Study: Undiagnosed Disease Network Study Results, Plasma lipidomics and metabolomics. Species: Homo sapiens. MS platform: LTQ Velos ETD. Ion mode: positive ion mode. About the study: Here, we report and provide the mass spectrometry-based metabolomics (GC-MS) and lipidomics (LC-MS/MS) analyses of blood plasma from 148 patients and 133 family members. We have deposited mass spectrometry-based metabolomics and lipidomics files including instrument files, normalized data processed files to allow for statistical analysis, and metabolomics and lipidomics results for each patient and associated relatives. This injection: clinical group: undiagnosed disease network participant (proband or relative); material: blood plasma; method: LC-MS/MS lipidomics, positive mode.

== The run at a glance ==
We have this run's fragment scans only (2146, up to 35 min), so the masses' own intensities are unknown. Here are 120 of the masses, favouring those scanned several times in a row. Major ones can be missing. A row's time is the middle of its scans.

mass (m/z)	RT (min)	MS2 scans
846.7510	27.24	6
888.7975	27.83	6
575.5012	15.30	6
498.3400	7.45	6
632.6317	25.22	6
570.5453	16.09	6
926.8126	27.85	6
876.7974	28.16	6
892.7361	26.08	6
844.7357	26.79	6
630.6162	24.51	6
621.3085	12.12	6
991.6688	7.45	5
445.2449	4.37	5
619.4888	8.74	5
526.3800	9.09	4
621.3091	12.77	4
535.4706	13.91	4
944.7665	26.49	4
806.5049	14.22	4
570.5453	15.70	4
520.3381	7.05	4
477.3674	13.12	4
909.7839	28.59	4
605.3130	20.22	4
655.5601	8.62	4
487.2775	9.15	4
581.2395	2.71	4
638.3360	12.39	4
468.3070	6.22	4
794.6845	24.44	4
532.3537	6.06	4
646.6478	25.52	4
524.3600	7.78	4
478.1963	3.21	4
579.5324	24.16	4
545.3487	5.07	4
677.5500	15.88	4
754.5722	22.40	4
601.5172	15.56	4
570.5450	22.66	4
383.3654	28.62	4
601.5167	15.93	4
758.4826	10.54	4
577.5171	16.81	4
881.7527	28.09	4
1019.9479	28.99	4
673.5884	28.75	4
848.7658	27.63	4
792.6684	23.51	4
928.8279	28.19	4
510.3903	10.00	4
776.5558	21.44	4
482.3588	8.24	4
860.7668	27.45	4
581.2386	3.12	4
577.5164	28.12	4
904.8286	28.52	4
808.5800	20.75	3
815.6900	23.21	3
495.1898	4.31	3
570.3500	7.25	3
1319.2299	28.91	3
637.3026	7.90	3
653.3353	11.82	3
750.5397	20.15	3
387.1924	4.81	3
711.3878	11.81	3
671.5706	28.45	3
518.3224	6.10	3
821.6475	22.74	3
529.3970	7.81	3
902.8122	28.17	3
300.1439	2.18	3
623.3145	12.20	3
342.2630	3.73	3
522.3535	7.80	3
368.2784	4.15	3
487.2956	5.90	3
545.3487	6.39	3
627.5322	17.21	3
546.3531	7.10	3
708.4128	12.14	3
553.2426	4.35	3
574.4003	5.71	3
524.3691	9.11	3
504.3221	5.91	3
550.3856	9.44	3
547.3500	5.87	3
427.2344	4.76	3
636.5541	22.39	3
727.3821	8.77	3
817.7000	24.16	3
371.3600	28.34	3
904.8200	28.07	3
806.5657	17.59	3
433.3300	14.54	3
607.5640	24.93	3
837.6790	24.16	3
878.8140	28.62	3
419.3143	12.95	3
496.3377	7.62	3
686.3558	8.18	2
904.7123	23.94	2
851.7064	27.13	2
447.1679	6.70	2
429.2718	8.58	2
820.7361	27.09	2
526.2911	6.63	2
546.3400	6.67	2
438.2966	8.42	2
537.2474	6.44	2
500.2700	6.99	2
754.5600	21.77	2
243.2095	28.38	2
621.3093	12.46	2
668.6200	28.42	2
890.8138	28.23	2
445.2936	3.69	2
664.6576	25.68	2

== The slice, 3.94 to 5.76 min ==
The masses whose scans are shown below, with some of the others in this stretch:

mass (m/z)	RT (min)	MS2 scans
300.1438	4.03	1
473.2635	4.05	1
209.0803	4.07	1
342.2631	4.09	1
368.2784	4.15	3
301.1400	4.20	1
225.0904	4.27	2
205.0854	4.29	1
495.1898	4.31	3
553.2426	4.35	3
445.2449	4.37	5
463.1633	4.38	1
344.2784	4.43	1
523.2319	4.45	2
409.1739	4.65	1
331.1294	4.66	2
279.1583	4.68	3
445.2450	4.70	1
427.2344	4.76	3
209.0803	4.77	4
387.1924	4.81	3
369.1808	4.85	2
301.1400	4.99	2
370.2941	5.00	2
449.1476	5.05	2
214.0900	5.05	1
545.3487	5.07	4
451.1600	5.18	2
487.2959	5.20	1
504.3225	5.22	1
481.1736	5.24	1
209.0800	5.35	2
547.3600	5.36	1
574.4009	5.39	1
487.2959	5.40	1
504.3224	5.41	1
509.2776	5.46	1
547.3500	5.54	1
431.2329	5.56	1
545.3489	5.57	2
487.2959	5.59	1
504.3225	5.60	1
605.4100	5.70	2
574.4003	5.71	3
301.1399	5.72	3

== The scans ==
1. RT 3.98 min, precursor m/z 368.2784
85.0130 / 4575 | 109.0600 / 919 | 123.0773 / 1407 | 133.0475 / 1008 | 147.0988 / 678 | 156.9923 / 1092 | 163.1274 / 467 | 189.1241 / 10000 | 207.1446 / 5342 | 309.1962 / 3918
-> Tentative composition C21H38NO4+. A better scan would help confirm this. Some main peaks are unassigned, so the spectrum may be mixed.

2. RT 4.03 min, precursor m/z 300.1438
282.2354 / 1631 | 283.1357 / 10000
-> Tentative composition C14H22NO6+. A better scan would help confirm this. Some main peaks are unassigned, so the spectrum may be mixed.

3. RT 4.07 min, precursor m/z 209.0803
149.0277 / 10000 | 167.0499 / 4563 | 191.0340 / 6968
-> Tentative composition C11H13O4+. A better scan would help confirm this. Some main peaks are unassigned, so the spectrum may be mixed.

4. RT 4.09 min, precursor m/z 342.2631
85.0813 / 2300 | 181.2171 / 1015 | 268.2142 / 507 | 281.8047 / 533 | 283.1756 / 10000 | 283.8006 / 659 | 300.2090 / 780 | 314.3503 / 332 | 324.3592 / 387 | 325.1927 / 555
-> Ion formula C19H36NO4+; adduct and structure open. A better scan would help confirm this.

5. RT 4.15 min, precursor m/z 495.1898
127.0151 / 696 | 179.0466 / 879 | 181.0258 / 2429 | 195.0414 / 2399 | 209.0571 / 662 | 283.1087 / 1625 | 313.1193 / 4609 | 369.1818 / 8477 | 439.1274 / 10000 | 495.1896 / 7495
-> Candidate ion formulas, none certain: C21H37O9P2+, score 0.43. Precursor loses C4H8 to 439.1274.

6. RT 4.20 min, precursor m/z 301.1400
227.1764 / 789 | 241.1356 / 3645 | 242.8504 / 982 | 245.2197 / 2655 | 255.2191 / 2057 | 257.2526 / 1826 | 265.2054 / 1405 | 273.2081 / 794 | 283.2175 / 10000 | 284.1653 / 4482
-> Ion formula C16H22NaO4+; adduct and structure open. This ion alone may not settle the call.

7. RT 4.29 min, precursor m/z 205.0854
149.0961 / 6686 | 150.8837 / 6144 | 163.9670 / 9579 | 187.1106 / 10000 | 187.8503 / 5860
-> Tentative composition C12H13O3+. A better scan would help confirm this.

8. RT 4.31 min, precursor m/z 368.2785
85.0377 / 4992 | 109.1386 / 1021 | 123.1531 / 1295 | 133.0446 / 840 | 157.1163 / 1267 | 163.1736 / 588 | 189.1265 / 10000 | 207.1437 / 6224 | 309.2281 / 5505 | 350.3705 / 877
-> Tentative composition C21H38NO4+. Confidence 0.75.
Peaks:
  309.2281 = C18H31NO3+•
  189.1265 = C13H17O+

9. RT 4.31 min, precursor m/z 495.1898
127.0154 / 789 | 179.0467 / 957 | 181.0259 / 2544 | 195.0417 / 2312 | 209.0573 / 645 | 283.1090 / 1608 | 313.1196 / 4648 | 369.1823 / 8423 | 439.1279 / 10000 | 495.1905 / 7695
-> Candidate ion formulas, none certain: C21H37O9P2+, score 0.47. Precursor loses C4H8 to 439.1279.

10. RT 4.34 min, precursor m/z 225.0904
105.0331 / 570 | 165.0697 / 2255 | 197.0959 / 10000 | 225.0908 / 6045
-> Tentatively methyl 2-hydroxy-2,2-diphenylacetate, COC(=O)C(O)(c1ccccc1)c1ccccc1 (C15H14O3, [M+H-H2O]+). Confidence 0.69.
Peaks:
  225.0908 = C15H13O2+ precursor
  197.0959 = C14H13O+ (loss of CO)
  165.0697 = C13H9+ (loss of C2H4O2)
  105.0331 = C7H5O+
Structure candidates for C15H14O3 [M+H-H2O]+, most likely first:
  methyl 2-hydroxy-2,2-diphenylacetate, COC(=O)C(O)(c1ccccc1)c1ccccc1 69%
  something else 31%

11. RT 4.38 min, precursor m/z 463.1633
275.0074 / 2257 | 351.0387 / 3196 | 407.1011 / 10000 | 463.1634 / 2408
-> Candidate ion formulas, none certain: C20H33O8P2+, score 0.17. Precursor loses C4H8 to 407.1011.

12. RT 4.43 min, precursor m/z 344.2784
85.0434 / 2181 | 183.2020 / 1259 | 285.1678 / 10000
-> Tentative composition C19H38NO4+. A better scan would help confirm this. Some main peaks are unassigned, so the spectrum may be mixed.

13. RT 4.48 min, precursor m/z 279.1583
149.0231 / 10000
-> Ion C16H23O4+, likely [M+H]+ of C16H22O4; structure open. Confidence 0.84.
Peaks:
  149.0231 = C8H5O3+
Structure candidates for C16H22O4 [M+H]+, most likely first:
  Dibutyl phthalate, CCCCOC(=O)c1ccccc1C(=O)OCCCC 32%
  Diisobutyl phthalate, CC(C)COC(=O)c1ccccc1C(=O)OCC(C)C 11%
  Octyl hydrogen phthalate, CCCCCCCCOC(=O)c1ccccc1C(=O)O 7%
  something else 50%

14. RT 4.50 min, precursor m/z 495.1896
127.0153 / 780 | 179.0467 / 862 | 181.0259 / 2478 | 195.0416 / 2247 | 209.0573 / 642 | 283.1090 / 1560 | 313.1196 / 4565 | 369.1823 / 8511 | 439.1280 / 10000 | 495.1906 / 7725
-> Candidate ion formulas, none certain: C21H37O9P2+, score 0.57. Top candidate: [M+H]+ of C21H36O9P2. Assuming C21H37O9P2+: peaks explained: 439.1280 C17H29O9P2+, 369.1823 C19H30O5P+, 313.1196 C15H22O5P+, 283.1090 C14H20O4P+, 209.0573 C7H14O5P+, 195.0416 C6H12O5P+, 181.0259 C5H10O5P+, 179.0467 C6H12O4P+, 127.0153 C2H8O4P+. Precursor loses C4H8 to 439.1280.

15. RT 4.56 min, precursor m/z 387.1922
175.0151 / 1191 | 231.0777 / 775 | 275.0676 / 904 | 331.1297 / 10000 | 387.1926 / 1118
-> Candidate ion formulas, none certain: C19H32O6P+, score 0.21. Precursor loses C4H8 to 331.1297.

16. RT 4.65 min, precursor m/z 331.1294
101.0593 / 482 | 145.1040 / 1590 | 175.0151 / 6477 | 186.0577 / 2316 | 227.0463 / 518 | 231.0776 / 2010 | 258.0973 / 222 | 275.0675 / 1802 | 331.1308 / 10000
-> Precursor loses C4H8 to 275.0675. Fragments with one fitting formula: 101.0593 C5H9O2+.

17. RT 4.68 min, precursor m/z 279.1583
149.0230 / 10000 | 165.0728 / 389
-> Ion C16H23O4+, likely [M+H]+ of C16H22O4; structure open. Confidence 0.77.
Peaks:
  149.0230 = C8H5O3+
Structure candidates for C16H22O4 [M+H]+, most likely first:
  Dibutyl phthalate, CCCCOC(=O)c1ccccc1C(=O)OCCCC 27%
  Diisobutyl phthalate, CC(C)COC(=O)c1ccccc1C(=O)OCC(C)C 7%
  Octyl hydrogen phthalate, CCCCCCCCOC(=O)c1ccccc1C(=O)O 6%
  something else 60%

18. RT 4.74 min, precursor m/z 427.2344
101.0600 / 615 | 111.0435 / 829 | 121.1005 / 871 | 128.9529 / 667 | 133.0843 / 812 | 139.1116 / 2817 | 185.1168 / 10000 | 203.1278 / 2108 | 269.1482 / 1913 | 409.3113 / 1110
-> Fragments with one fitting formula: 139.1116 C9H15O+, 121.1005 C9H13+, 111.0435 C6H7O2+.

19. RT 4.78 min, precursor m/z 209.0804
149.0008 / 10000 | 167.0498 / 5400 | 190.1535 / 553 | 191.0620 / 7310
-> Tentative composition C11H13O4+. A better scan would help confirm this. Some main peaks are unassigned, so the spectrum may be mixed.

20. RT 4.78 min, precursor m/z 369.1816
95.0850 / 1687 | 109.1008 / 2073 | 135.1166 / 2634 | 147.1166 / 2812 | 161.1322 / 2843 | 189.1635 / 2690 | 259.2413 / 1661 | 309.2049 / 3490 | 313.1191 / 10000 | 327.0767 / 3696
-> Tentative composition C21H25N2O4+.

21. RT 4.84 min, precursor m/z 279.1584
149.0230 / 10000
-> Tentatively Dibutyl phthalate, CCCCOC(=O)c1ccccc1C(=O)OCCCC or a related isomer (C16H22O4, [M+H]+). Confidence 0.52.
Peaks:
  149.0230 = C8H5O3+

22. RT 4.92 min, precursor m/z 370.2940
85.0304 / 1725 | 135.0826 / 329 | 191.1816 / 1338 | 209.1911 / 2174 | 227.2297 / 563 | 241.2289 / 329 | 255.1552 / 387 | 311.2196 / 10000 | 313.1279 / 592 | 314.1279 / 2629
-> Ion formula C21H40NO4+; adduct and structure open.

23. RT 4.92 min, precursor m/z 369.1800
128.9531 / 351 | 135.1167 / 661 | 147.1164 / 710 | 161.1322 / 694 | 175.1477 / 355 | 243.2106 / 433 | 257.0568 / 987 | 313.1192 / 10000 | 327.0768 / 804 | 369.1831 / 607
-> Tentative composition C21H25N2O4+. A better scan would help confirm this.

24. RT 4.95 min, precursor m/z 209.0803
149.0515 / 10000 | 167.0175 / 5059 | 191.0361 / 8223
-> Tentative composition C11H13O4+. A better scan would help confirm this. Some main peaks are unassigned, so the spectrum may be mixed.

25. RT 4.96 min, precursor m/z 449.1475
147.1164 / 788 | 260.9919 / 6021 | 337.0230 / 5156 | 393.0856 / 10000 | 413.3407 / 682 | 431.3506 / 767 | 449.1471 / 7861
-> Candidate ion formulas, none certain: C20H25N4O6S+, score 0.45; C19H31O8P2+, score 0.35. Precursor loses C4H8 to 393.0856. Fragments with one fitting formula: 147.1164 C11H15+.

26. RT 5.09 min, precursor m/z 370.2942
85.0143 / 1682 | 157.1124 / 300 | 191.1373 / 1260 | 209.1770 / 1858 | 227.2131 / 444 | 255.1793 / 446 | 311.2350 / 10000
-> Tentative composition C21H40NO4+. A better scan would help confirm this. Some main peaks are unassigned, so the spectrum may be mixed.

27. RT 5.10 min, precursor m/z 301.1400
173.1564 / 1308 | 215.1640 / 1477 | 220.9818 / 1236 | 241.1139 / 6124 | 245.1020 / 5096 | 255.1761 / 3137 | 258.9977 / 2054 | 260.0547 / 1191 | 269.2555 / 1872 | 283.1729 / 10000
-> Ion formula C16H22NaO4+; adduct and structure open. This ion alone may not settle the call.

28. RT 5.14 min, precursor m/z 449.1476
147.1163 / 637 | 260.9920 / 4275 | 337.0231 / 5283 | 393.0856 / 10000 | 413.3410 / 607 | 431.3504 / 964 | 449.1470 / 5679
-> Candidate ion formulas, none certain: C20H25N4O6S+, score 0.36; C19H31O8P2+, score 0.29. Precursor loses C4H8 to 393.0856. Fragments with one fitting formula: 147.1163 C11H15+.

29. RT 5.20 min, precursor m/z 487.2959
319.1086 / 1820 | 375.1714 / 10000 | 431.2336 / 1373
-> Tentatively CC(C)(C)c1cc2c(c(C(C)(C)C)c1)OP(=O)(O)Oc1c(cc(C(C)(C)C)cc1C(C)(C)C)C2 (C29H43O4P, [M+H]+). Confidence 0.54. Likely class: Organic phosphoric acids and derivatives.
Peaks:
  431.2336 = C25H36O4P+ (loss of C4H8)
  375.1714 = C21H28O4P+
  319.1086 = C17H20O4P+
Structure candidates for C29H43O4P [M+H]+, most likely first:
  CC(C)(C)c1cc2c(c(C(C)(C)C)c1)OP(=O)(O)Oc1c(cc(C(C)(C)C)cc1C(C)(C)C)C2 54%
  CC(C)(C)c1ccc2c(C(C)(C)C)c1Cc1c(C(C)(C)C)ccc(c1C(C)(C)C)OP(=O)(O)O2 4%
  COP1(=O)Oc2c(cc(C(C)(C)C)cc2C(C)(C)C)-c2cc(C(C)(C)C)cc(C(C)(C)C)c2O1 4%
  CC(C)(C)c1cc2c(c(C(C)(C)C)c1)Cc1c(cc(C(C)(C)C)cc1C(C)(C)C)OP(=O)(O)O2 4%
  something else 34%

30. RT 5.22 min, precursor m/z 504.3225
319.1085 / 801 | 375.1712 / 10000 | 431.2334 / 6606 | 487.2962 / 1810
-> Appears at about the same time as scan 29, and together they fit one molecule, C29H43O4P, as [M+H]+ there and [M+NH4]+ here. That would make the ion C29H47NO4P+.
Peaks:
  487.2962 = C29H44O4P+ (loss of NH3)
  431.2334 = C25H36O4P+ (loss of C4H11N)
  375.1712 = C21H28O4P+
  319.1085 = C17H20O4P+
Structure candidates for C29H43O4P [M+NH4]+, most likely first:
  CC(C)(C)c1cc2c(c(C(C)(C)C)c1)OP(=O)(O)Oc1c(cc(C(C)(C)C)cc1C(C)(C)C)C2 47%
  something else 53%

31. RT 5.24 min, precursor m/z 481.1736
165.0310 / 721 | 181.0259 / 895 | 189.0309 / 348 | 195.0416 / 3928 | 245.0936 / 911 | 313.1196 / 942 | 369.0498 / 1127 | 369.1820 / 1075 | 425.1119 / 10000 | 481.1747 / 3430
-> Candidate ion formulas, none certain: C20H35O9P2+, score 0.35; C25H31NaO6P+, score 0.12. Precursor loses C4H8 to 425.1119.

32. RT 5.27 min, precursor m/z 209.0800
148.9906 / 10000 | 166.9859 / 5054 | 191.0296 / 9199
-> Tentative composition C11H13O4+. Some main peaks are unassigned, so the spectrum may be mixed.

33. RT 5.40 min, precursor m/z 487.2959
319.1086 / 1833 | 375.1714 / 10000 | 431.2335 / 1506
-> Tentatively CC(C)(C)c1cc2c(c(C(C)(C)C)c1)OP(=O)(O)Oc1c(cc(C(C)(C)C)cc1C(C)(C)C)C2 (C29H43O4P, [M+H]+). Confidence 0.54. Likely class: Organic phosphoric acids and derivatives.
Peaks:
  431.2335 = C25H36O4P+ (loss of C4H8)
  375.1714 = C21H28O4P+
  319.1086 = C17H20O4P+
Structure candidates for C29H43O4P [M+H]+, most likely first:
  CC(C)(C)c1cc2c(c(C(C)(C)C)c1)OP(=O)(O)Oc1c(cc(C(C)(C)C)cc1C(C)(C)C)C2 54%
  CC(C)(C)c1ccc2c(C(C)(C)C)c1Cc1c(C(C)(C)C)ccc(c1C(C)(C)C)OP(=O)(O)O2 4%
  COP1(=O)Oc2c(cc(C(C)(C)C)cc2C(C)(C)C)-c2cc(C(C)(C)C)cc(C(C)(C)C)c2O1 4%
  CC(C)(C)c1cc2c(c(C(C)(C)C)c1)Cc1c(cc(C(C)(C)C)cc1C(C)(C)C)OP(=O)(O)O2 4%
  something else 34%

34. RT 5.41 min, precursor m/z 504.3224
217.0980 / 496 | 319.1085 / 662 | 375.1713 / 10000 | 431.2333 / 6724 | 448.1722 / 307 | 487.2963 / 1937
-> Elutes with scan 33, and the two masses fit one molecule, C29H43O4P, as [M+H]+ there and [M+NH4]+ here. So this ion is probably C29H47NO4P+.
Peaks:
  487.2963 = C29H44O4P+ (loss of NH3)
  431.2333 = C25H36O4P+ (loss of C4H11N)
  375.1713 = C21H28O4P+
  319.1085 = C17H20O4P+
  217.0980 = C10H18O3P+
Structure candidates for C29H43O4P [M+NH4]+, most likely first:
  CC(C)(C)c1cc2c(c(C(C)(C)C)c1)OP(=O)(O)Oc1c(cc(C(C)(C)C)cc1C(C)(C)C)C2 47%
  something else 53%

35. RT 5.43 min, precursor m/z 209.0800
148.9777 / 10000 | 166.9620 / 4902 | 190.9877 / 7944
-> Tentative composition C11H13O4+. A better scan would help confirm this. Some main peaks are unassigned, so the spectrum may be mixed.

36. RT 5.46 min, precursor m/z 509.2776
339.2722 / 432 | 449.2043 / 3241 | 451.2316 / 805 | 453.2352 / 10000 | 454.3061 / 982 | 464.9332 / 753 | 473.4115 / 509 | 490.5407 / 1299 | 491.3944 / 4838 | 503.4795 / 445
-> Elutes with scan 33, and the two masses fit one molecule, C29H43O4P, as [M+H]+ there and [M+Na]+ here. That would make the ion C29H43NaO4P+.

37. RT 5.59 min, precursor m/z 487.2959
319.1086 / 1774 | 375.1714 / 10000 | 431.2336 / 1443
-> Tentatively CC(C)(C)c1cc2c(c(C(C)(C)C)c1)OP(=O)(O)Oc1c(cc(C(C)(C)C)cc1C(C)(C)C)C2 (C29H43O4P, [M+H]+). Confidence 0.54.
Peaks:
  431.2336 = C25H36O4P+ (loss of C4H8)
  375.1714 = C21H28O4P+
  319.1086 = C17H20O4P+
Structure candidates for C29H43O4P [M+H]+, most likely first:
  CC(C)(C)c1cc2c(c(C(C)(C)C)c1)OP(=O)(O)Oc1c(cc(C(C)(C)C)cc1C(C)(C)C)C2 54%
  CC(C)(C)c1ccc2c(C(C)(C)C)c1Cc1c(C(C)(C)C)ccc(c1C(C)(C)C)OP(=O)(O)O2 4%
  COP1(=O)Oc2c(cc(C(C)(C)C)cc2C(C)(C)C)-c2cc(C(C)(C)C)cc(C(C)(C)C)c2O1 4%
  CC(C)(C)c1cc2c(c(C(C)(C)C)c1)Cc1c(cc(C(C)(C)C)cc1C(C)(C)C)OP(=O)(O)O2 4%
  something else 34%

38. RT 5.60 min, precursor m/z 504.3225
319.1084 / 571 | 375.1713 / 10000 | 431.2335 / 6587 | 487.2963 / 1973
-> Comes out with scan 37, and the two masses fit one molecule, C29H43O4P, as [M+H]+ there and [M+NH4]+ here. That would make the ion C29H47NO4P+.
Peaks:
  487.2963 = C29H44O4P+ (loss of NH3)
  431.2335 = C25H36O4P+ (loss of C4H11N)
  375.1713 = C21H28O4P+
  319.1084 = C17H20O4P+
Structure candidates for C29H43O4P [M+NH4]+, most likely first:
  CC(C)(C)c1cc2c(c(C(C)(C)C)c1)OP(=O)(O)Oc1c(cc(C(C)(C)C)cc1C(C)(C)C)C2 47%
  something else 53%

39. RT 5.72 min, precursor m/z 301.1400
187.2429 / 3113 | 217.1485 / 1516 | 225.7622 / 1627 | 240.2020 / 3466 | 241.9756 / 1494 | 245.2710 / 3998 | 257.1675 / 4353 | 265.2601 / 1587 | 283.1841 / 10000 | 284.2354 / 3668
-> Ion formula C16H22NaO4+; adduct and structure open. This ion alone may not settle the call.

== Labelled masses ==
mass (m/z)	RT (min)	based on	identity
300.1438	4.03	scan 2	tentatively C14H22NO6+ (the spectrum may be mixed)
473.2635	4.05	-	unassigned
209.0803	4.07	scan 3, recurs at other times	tentatively C11H13O4+ (the spectrum may be mixed) (perhaps background, or a peak's tail)
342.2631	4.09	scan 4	probably C19H36NO4+
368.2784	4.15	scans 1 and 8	tentatively C21H38NO4+ (the spectrum may be mixed)
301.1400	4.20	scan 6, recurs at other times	probably C16H22NaO4+ (perhaps background, or a peak's tail)
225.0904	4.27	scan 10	tentatively methyl 2-hydroxy-2,2-diphenylacetate, C15H14O3 [M+H-H2O]+
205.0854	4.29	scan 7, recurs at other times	tentatively C12H13O3+ (perhaps background, or a peak's tail)
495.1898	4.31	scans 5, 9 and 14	unassigned
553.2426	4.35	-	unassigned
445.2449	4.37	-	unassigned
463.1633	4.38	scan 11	unassigned
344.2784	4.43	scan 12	tentatively C19H38NO4+ (the spectrum may be mixed)
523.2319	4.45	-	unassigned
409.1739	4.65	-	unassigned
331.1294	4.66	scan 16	unassigned
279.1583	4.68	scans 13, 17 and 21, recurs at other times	tentatively Dibutyl phthalate or an isomer, C16H22O4 [M+H]+, usually a lab contaminant (perhaps background, or a peak's tail)
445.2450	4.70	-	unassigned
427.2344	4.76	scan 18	unassigned
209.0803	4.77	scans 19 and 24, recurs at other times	tentatively C11H13O4+ (the spectrum may be mixed) (perhaps background, or a peak's tail)
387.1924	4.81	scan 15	unassigned
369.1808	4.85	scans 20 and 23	tentatively C21H25N2O4+
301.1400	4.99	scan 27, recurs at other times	probably C16H22NaO4+ (perhaps background, or a peak's tail)
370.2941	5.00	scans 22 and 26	probably C21H40NO4+
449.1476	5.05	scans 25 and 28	unassigned
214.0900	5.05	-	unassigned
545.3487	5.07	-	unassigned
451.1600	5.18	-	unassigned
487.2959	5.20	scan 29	tentatively CC(C)(C)c1cc2c(c(C(C)(C)C)c1)OP(=O)(O)Oc1c(cc(C(C)(C)C)cc1C(C)(C)C)C2, C29H43O4P [M+H]+, usually a lab contaminant
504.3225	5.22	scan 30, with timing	probably [M+NH4]+ of the molecule that gives 487.2959 (C29H43O4P), usually a lab contaminant
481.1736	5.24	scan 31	unassigned
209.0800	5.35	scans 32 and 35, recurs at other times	tentatively C11H13O4+ (the spectrum may be mixed) (perhaps background, or a peak's tail)
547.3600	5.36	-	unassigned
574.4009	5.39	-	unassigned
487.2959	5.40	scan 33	tentatively CC(C)(C)c1cc2c(c(C(C)(C)C)c1)OP(=O)(O)Oc1c(cc(C(C)(C)C)cc1C(C)(C)C)C2, C29H43O4P [M+H]+, usually a lab contaminant
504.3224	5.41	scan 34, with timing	probably [M+NH4]+ of the molecule that gives 487.2959 (C29H43O4P), usually a lab contaminant
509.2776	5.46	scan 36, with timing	probably [M+Na]+ of the molecule that gives 487.2959 (C29H43O4P), usually a lab contaminant
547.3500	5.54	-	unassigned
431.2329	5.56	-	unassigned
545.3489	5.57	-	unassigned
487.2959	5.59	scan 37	tentatively CC(C)(C)c1cc2c(c(C(C)(C)C)c1)OP(=O)(O)Oc1c(cc(C(C)(C)C)cc1C(C)(C)C)C2, C29H43O4P [M+H]+, usually a lab contaminant
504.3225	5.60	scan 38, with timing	probably [M+NH4]+ of the molecule that gives 487.2959 (C29H43O4P), usually a lab contaminant
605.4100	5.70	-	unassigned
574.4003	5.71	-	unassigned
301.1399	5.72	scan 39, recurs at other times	probably C16H22NaO4+ (perhaps background, or a peak's tail)

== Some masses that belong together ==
- At 5.20 min, 2 masses probably come from one molecule, tentatively CC(C)(C)c1cc2c(c(C(C)(C)C)c1)OP(=O)(O)Oc1c(cc(C(C)(C)C)cc1C(C)(C)C)C2 (C29H43O4P), usually a lab contaminant: 487.2959 [M+H]+ and 504.3225 [M+NH4]+.
- At 5.40 min, 3 masses probably come from one molecule, tentatively CC(C)(C)c1cc2c(c(C(C)(C)C)c1)OP(=O)(O)Oc1c(cc(C(C)(C)C)cc1C(C)(C)C)C2 (C29H43O4P), usually a lab contaminant: 487.2959 [M+H]+, 509.2776 [M+Na]+ and 504.3224 [M+NH4]+.
- At 5.59 min, 2 masses probably come from one molecule, tentatively CC(C)(C)c1cc2c(c(C(C)(C)C)c1)OP(=O)(O)Oc1c(cc(C(C)(C)C)cc1C(C)(C)C)C2 (C29H43O4P), usually a lab contaminant: 487.2959 [M+H]+ and 504.3225 [M+NH4]+.